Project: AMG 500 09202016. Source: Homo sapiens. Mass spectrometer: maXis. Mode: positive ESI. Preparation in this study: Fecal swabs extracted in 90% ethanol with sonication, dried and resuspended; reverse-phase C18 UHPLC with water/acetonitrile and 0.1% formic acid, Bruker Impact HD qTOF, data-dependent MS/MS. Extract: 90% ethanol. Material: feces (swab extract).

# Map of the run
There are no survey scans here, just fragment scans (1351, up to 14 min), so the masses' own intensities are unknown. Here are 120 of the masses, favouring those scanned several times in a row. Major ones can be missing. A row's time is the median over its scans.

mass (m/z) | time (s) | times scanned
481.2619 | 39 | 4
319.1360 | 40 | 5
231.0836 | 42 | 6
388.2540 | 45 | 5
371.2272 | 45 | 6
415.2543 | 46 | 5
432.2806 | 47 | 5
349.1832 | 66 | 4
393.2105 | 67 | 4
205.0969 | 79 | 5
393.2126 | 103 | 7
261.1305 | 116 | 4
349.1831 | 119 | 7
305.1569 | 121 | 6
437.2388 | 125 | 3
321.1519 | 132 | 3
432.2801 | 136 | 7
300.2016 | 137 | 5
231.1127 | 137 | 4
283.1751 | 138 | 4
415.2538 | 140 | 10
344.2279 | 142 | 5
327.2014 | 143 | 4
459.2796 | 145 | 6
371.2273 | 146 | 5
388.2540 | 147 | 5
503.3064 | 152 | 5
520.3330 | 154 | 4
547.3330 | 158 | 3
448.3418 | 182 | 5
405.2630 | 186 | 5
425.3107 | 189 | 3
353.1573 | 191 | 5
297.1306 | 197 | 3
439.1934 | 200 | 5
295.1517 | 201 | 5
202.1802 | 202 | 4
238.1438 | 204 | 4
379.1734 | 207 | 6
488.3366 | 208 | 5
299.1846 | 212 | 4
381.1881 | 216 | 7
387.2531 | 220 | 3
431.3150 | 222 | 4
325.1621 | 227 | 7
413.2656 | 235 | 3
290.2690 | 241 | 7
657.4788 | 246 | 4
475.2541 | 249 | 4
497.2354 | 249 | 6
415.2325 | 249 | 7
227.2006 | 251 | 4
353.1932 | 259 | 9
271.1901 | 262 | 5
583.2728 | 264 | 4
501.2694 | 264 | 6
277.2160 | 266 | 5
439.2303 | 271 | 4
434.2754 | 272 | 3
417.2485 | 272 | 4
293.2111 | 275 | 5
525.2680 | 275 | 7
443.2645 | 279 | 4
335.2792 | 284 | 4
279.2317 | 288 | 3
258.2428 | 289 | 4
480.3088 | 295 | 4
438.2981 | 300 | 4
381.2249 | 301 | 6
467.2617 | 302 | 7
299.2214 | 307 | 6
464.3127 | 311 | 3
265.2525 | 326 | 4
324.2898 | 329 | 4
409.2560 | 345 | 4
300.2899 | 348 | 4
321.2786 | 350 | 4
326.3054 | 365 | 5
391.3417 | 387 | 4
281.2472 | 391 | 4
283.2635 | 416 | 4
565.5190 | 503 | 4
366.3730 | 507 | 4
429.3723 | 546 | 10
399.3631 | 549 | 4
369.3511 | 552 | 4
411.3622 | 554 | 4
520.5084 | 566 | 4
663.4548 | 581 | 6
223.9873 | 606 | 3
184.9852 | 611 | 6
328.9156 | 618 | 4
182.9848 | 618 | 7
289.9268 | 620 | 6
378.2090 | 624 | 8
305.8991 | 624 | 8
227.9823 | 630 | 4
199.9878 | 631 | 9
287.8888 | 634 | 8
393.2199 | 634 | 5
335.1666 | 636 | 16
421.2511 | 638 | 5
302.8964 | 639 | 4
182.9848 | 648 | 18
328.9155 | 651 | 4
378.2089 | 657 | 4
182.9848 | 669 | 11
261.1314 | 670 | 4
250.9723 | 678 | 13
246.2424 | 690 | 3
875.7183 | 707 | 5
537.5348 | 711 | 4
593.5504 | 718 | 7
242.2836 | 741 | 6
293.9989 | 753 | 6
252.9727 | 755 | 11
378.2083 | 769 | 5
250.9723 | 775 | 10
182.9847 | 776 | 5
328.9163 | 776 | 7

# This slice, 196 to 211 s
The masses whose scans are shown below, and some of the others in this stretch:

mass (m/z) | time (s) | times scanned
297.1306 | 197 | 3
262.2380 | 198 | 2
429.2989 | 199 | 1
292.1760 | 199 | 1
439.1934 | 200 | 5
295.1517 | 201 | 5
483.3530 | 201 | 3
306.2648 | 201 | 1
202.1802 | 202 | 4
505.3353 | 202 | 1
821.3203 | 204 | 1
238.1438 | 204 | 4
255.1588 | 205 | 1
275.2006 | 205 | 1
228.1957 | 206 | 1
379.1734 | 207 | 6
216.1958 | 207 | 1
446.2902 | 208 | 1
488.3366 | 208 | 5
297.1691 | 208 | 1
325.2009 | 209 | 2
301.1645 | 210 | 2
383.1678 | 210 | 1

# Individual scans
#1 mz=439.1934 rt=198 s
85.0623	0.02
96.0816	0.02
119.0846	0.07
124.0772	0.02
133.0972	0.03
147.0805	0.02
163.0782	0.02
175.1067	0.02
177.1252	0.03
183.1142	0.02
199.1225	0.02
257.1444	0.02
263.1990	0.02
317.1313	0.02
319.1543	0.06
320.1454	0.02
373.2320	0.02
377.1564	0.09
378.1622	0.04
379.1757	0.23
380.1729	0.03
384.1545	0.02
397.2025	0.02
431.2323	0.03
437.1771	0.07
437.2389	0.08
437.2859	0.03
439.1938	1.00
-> Tentative composition C20H32NaO9+.

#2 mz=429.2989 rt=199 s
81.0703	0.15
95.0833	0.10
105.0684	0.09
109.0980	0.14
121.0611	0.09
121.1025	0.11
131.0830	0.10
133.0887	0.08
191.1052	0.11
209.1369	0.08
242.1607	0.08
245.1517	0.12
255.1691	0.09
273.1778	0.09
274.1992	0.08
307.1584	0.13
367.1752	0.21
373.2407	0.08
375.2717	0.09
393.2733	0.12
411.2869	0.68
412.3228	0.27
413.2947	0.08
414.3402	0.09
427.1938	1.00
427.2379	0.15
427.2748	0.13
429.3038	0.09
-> Losses from the precursor: H2O to 411.2869.

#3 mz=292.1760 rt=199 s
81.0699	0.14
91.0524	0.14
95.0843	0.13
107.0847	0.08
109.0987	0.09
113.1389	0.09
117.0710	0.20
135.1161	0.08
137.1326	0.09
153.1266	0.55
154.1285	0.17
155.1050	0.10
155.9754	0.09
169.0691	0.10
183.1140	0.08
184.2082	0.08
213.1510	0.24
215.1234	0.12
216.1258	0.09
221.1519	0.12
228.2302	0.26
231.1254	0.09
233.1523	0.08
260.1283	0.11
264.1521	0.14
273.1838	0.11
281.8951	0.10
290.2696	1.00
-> Tentative composition C13H26NO6+. Another ion of the same compound would help confirm this. Some main peaks are unassigned, so the spectrum may be mixed.

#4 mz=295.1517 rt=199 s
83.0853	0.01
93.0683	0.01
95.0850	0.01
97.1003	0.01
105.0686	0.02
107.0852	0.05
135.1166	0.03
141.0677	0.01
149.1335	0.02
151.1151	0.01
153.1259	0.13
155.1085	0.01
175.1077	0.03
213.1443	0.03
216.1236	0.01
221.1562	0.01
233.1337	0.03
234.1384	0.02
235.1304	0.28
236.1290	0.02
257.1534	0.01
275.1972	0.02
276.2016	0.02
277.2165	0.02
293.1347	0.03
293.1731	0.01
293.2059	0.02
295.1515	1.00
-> C14H24NaO5+; most likely C14H24O5 as [M+Na]+. No structure assigned.
Candidates for C14H24O5 [M+Na]+, with the chance of each:
CC(=O)OC1CC(C(C)(C)O)C(OC(C)=O)CC1C, p=0.32
other, p=0.68
Fragment ions:
83.0853 C6H11+
95.0850 C7H11+
97.1003 C7H13+
105.0686 C8H9+
107.0852 C8H11+
135.1166 C10H15+
153.1259 C10H17O+
235.1304 C12H20NaO3+ (loss of C2H4O2)
295.1515 precursor

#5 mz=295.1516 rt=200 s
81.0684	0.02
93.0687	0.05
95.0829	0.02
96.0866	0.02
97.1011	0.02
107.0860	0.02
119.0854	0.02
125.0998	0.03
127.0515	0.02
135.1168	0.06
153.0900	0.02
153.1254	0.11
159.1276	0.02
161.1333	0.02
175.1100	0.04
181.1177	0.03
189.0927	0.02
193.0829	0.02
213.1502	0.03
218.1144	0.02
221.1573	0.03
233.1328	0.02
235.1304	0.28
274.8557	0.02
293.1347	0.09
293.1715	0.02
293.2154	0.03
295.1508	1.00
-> Tentative composition C14H24NaO5+.
Candidates for C14H24O5 [M+Na]+, with the chance of each:
CC(=O)OC1CC(C(C)(C)O)C(OC(C)=O)CC1C, p=0.21
other, p=0.79
Fragment ions:
93.0687 C7H9+
97.1011 C7H13+
107.0860 C8H11+
119.0854 C9H11+
135.1168 C10H15+
153.0900 C9H13O2+
153.1254 C8H18NaO+
193.0829 C9H14NaO3+
235.1304 C12H20NaO3+ (loss of C2H4O2)
295.1508 precursor

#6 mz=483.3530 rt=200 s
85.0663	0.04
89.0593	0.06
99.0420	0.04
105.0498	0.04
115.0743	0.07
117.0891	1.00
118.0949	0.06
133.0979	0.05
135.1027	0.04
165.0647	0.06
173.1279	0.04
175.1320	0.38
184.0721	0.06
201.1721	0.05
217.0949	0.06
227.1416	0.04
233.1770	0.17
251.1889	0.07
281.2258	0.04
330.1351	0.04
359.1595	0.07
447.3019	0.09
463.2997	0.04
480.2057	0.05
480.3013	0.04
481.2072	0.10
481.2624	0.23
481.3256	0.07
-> Ion formula C24H51O9+; adduct and structure open. Some main peaks are unassigned, so the spectrum may be mixed.

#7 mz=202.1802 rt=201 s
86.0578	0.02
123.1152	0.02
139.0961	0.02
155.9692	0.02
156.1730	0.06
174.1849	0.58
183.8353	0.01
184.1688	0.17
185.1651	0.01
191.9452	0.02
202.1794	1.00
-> C11H24NO2+; most likely C11H23NO2 as [M+H]+. No structure assigned. A better scan would help confirm this.
Fragment ions:
174.1849 C10H24NO+ (loss of CO)
184.1688 C11H22NO+ (loss of H2O)
202.1794 precursor

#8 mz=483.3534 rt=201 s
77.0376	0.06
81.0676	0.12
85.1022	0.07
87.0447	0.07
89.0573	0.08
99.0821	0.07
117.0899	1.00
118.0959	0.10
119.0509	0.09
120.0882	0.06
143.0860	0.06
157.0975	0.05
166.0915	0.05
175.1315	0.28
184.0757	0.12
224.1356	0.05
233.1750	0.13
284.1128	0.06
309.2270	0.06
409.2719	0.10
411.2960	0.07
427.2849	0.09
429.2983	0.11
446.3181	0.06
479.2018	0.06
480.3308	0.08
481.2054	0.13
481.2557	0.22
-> [M+H]+ of C24H50O9, probably PPG (8), CC(O)COC(C)COC(C)COC(C)COC(C)COC(C)COC(C)COC(C)CO. Likely class: Organooxygen compounds.
Candidates for C24H50O9 [M+H]+, with the chance of each:
PPG (8), CC(O)COC(C)COC(C)COC(C)COC(C)COC(C)COC(C)COC(C)CO, p=0.82
other, p=0.18
Fragment ions:
77.0376 C6H5+
87.0447 C4H7O2+
117.0899 C6H13O2+
175.1315 C9H19O3+
309.2270 C15H33O6+

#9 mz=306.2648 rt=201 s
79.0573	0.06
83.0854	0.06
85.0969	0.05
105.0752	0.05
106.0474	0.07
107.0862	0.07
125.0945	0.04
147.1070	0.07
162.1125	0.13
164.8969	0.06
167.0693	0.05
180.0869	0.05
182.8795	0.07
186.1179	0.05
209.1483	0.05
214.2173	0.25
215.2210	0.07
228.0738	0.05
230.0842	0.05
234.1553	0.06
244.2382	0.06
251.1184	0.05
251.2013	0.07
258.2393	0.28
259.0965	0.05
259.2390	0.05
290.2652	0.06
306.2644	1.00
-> Tentative composition C16H36NO4+. A better scan would help confirm this.

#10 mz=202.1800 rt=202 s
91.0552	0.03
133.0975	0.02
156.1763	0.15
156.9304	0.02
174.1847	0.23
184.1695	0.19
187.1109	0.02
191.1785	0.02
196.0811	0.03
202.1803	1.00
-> C11H24NO2+; most likely C11H23NO2 as [M+H]+. No structure assigned. A better scan would help confirm this.
Candidates for C11H23NO2 [M+H]+, with the chance of each:
11-aminoundecanoicacid, NCCCCCCCCCCC(=O)O, p=0.11
other, p=0.89
Fragment ions:
174.1847 C10H24NO+ (loss of CO)
184.1695 C11H22NO+ (loss of H2O)
202.1803 precursor

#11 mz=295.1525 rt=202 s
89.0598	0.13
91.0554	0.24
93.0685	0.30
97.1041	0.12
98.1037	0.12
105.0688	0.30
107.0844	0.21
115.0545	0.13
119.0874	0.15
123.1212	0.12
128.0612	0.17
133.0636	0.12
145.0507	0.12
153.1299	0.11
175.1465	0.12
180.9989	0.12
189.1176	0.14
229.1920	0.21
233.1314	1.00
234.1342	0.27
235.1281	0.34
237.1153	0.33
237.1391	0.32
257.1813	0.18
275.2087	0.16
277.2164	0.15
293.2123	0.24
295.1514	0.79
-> Tentative composition C14H24NaO5+. A better scan would help confirm this. Some main peaks are unassigned, so the spectrum may be mixed.

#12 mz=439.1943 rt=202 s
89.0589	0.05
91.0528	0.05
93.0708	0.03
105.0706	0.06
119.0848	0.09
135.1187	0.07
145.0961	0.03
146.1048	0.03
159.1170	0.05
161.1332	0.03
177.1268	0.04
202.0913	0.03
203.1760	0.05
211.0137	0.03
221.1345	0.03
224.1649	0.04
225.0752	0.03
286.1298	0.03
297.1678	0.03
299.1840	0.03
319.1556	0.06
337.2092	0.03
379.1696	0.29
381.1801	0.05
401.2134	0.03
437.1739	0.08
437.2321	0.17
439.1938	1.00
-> Tentative composition C20H32NaO9+.

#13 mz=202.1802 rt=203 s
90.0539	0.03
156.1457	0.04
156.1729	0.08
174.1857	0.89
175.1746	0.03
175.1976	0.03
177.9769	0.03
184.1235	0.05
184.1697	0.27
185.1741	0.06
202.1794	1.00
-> Ion formula C11H24NO2+; adduct and structure open. A better scan would help confirm this.

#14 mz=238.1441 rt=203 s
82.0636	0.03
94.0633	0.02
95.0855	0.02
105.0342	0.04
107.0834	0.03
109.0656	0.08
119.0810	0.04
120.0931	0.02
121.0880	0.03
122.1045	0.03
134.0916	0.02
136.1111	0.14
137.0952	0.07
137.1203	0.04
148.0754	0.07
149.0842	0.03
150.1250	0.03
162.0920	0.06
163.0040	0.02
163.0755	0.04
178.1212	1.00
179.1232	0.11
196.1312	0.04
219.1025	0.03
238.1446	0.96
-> Fragments with one fitting formula: 137.0952 C9H13O+, 136.1111 C9H14N+.

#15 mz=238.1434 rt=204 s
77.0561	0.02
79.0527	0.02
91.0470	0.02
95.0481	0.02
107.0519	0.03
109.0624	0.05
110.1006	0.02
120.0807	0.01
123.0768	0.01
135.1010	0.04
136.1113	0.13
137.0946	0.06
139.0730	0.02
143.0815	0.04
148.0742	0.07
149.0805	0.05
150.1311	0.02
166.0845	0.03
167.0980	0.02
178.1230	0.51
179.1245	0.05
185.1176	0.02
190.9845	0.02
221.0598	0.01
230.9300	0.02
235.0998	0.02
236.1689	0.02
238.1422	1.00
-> C13H20NO3+; most likely C13H19NO3 as [M+H]+. No structure assigned. A better scan would help confirm this.
Fragment ions:
135.1010 C6H15O3+
136.1113 C9H14N+
178.1230 C11H16NO+ (loss of C2H4O2)
185.1176 C10H17O3+ (loss of C3H3N)
238.1422 precursor

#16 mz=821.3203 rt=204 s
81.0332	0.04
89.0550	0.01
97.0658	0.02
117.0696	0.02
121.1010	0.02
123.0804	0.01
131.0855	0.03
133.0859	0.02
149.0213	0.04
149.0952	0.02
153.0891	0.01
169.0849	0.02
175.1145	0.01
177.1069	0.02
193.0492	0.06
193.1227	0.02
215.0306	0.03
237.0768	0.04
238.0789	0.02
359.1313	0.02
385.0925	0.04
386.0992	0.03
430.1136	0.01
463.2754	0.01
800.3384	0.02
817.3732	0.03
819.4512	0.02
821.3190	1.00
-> Fragments with one fitting formula: 149.0952 C10H13O+, 133.0859 C6H13O3+, 131.0855 C10H11+, 123.0804 C8H11O+, 121.1010 C9H13+, 117.0696 C9H9+, 81.0332 C5H5O+.

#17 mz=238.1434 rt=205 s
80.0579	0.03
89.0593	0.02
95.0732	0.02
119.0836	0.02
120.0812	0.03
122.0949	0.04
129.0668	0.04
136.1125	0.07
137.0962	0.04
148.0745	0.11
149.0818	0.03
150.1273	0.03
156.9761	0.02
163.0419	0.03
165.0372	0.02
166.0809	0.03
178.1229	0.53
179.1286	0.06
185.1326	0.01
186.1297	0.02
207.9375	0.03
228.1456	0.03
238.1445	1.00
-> Losses from the precursor: C2H4O2 to 178.1229. Fragments with one fitting formula: 150.1273 C10H16N+, 137.0962 C9H13O+.

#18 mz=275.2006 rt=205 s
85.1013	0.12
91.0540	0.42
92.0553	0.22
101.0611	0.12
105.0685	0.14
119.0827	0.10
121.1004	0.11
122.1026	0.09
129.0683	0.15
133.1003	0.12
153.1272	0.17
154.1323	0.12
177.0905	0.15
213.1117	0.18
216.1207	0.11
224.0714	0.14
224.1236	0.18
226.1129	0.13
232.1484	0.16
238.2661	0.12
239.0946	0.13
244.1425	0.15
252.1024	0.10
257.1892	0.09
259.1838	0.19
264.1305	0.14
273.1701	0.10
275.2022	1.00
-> Losses from the precursor: H2O to 257.1892. Fragments with one fitting formula: 153.1272 C10H17O+, 133.1003 C10H13+, 121.1004 C9H13+, 91.0540 C7H7+, 85.1013 C6H13+.

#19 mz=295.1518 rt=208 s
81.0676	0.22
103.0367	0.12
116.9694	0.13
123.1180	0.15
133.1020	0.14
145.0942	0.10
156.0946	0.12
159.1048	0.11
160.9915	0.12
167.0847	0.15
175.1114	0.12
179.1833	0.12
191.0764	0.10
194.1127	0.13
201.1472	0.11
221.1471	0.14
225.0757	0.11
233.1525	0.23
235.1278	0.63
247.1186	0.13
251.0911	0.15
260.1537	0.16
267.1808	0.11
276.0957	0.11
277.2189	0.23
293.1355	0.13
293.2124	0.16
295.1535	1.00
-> Unassigned.

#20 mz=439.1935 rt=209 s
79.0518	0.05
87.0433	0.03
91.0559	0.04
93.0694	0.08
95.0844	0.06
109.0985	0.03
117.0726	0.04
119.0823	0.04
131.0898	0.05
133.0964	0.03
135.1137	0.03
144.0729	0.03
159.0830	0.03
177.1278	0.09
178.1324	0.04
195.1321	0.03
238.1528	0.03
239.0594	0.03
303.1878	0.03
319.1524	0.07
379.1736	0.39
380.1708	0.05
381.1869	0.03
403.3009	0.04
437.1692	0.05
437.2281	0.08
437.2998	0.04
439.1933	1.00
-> Tentative composition C20H32NaO9+.
Fragment ions:
87.0433 C4H7O2+
93.0694 C7H9+
95.0844 C7H11+
319.1524 C18H23O5+
379.1736 C20H27O7+
381.1869 C18H30NaO7+ (loss of C2H2O2)
439.1933 precursor

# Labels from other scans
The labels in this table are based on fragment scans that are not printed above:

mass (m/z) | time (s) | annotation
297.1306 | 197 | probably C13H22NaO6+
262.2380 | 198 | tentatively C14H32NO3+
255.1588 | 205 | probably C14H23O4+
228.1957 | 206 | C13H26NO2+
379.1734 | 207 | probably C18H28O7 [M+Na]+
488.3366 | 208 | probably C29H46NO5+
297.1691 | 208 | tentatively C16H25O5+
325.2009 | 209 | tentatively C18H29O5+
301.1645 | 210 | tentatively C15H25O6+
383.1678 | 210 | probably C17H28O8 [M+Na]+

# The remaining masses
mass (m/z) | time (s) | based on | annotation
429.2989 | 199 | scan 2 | not assigned
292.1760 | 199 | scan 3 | tentatively C13H26NO6+ (the spectrum may be mixed)
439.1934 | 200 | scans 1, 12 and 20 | tentatively C20H32NaO9+
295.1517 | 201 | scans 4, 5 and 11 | probably C14H24O5 [M+Na]+
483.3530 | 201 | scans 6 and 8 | likely PPG (8), C24H50O9 [M+H]+, usually a lab contaminant
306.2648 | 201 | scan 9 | tentatively C16H36NO4+
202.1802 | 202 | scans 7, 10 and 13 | probably C11H23NO2 [M+H]+
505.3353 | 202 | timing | probably [M+Na]+ of the molecule that gives 483.3530 (likely PPG (8)), usually a lab contaminant
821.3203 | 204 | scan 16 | not assigned
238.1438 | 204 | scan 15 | probably C13H19NO3 [M+H]+
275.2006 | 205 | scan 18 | not assigned
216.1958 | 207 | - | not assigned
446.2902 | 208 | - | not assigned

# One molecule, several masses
- At 201 s, 2 masses probably come from one molecule, likely PPG (8) (C24H50O9), usually a lab contaminant: 483.3530 [M+H]+ and 505.3353 [M+Na]+.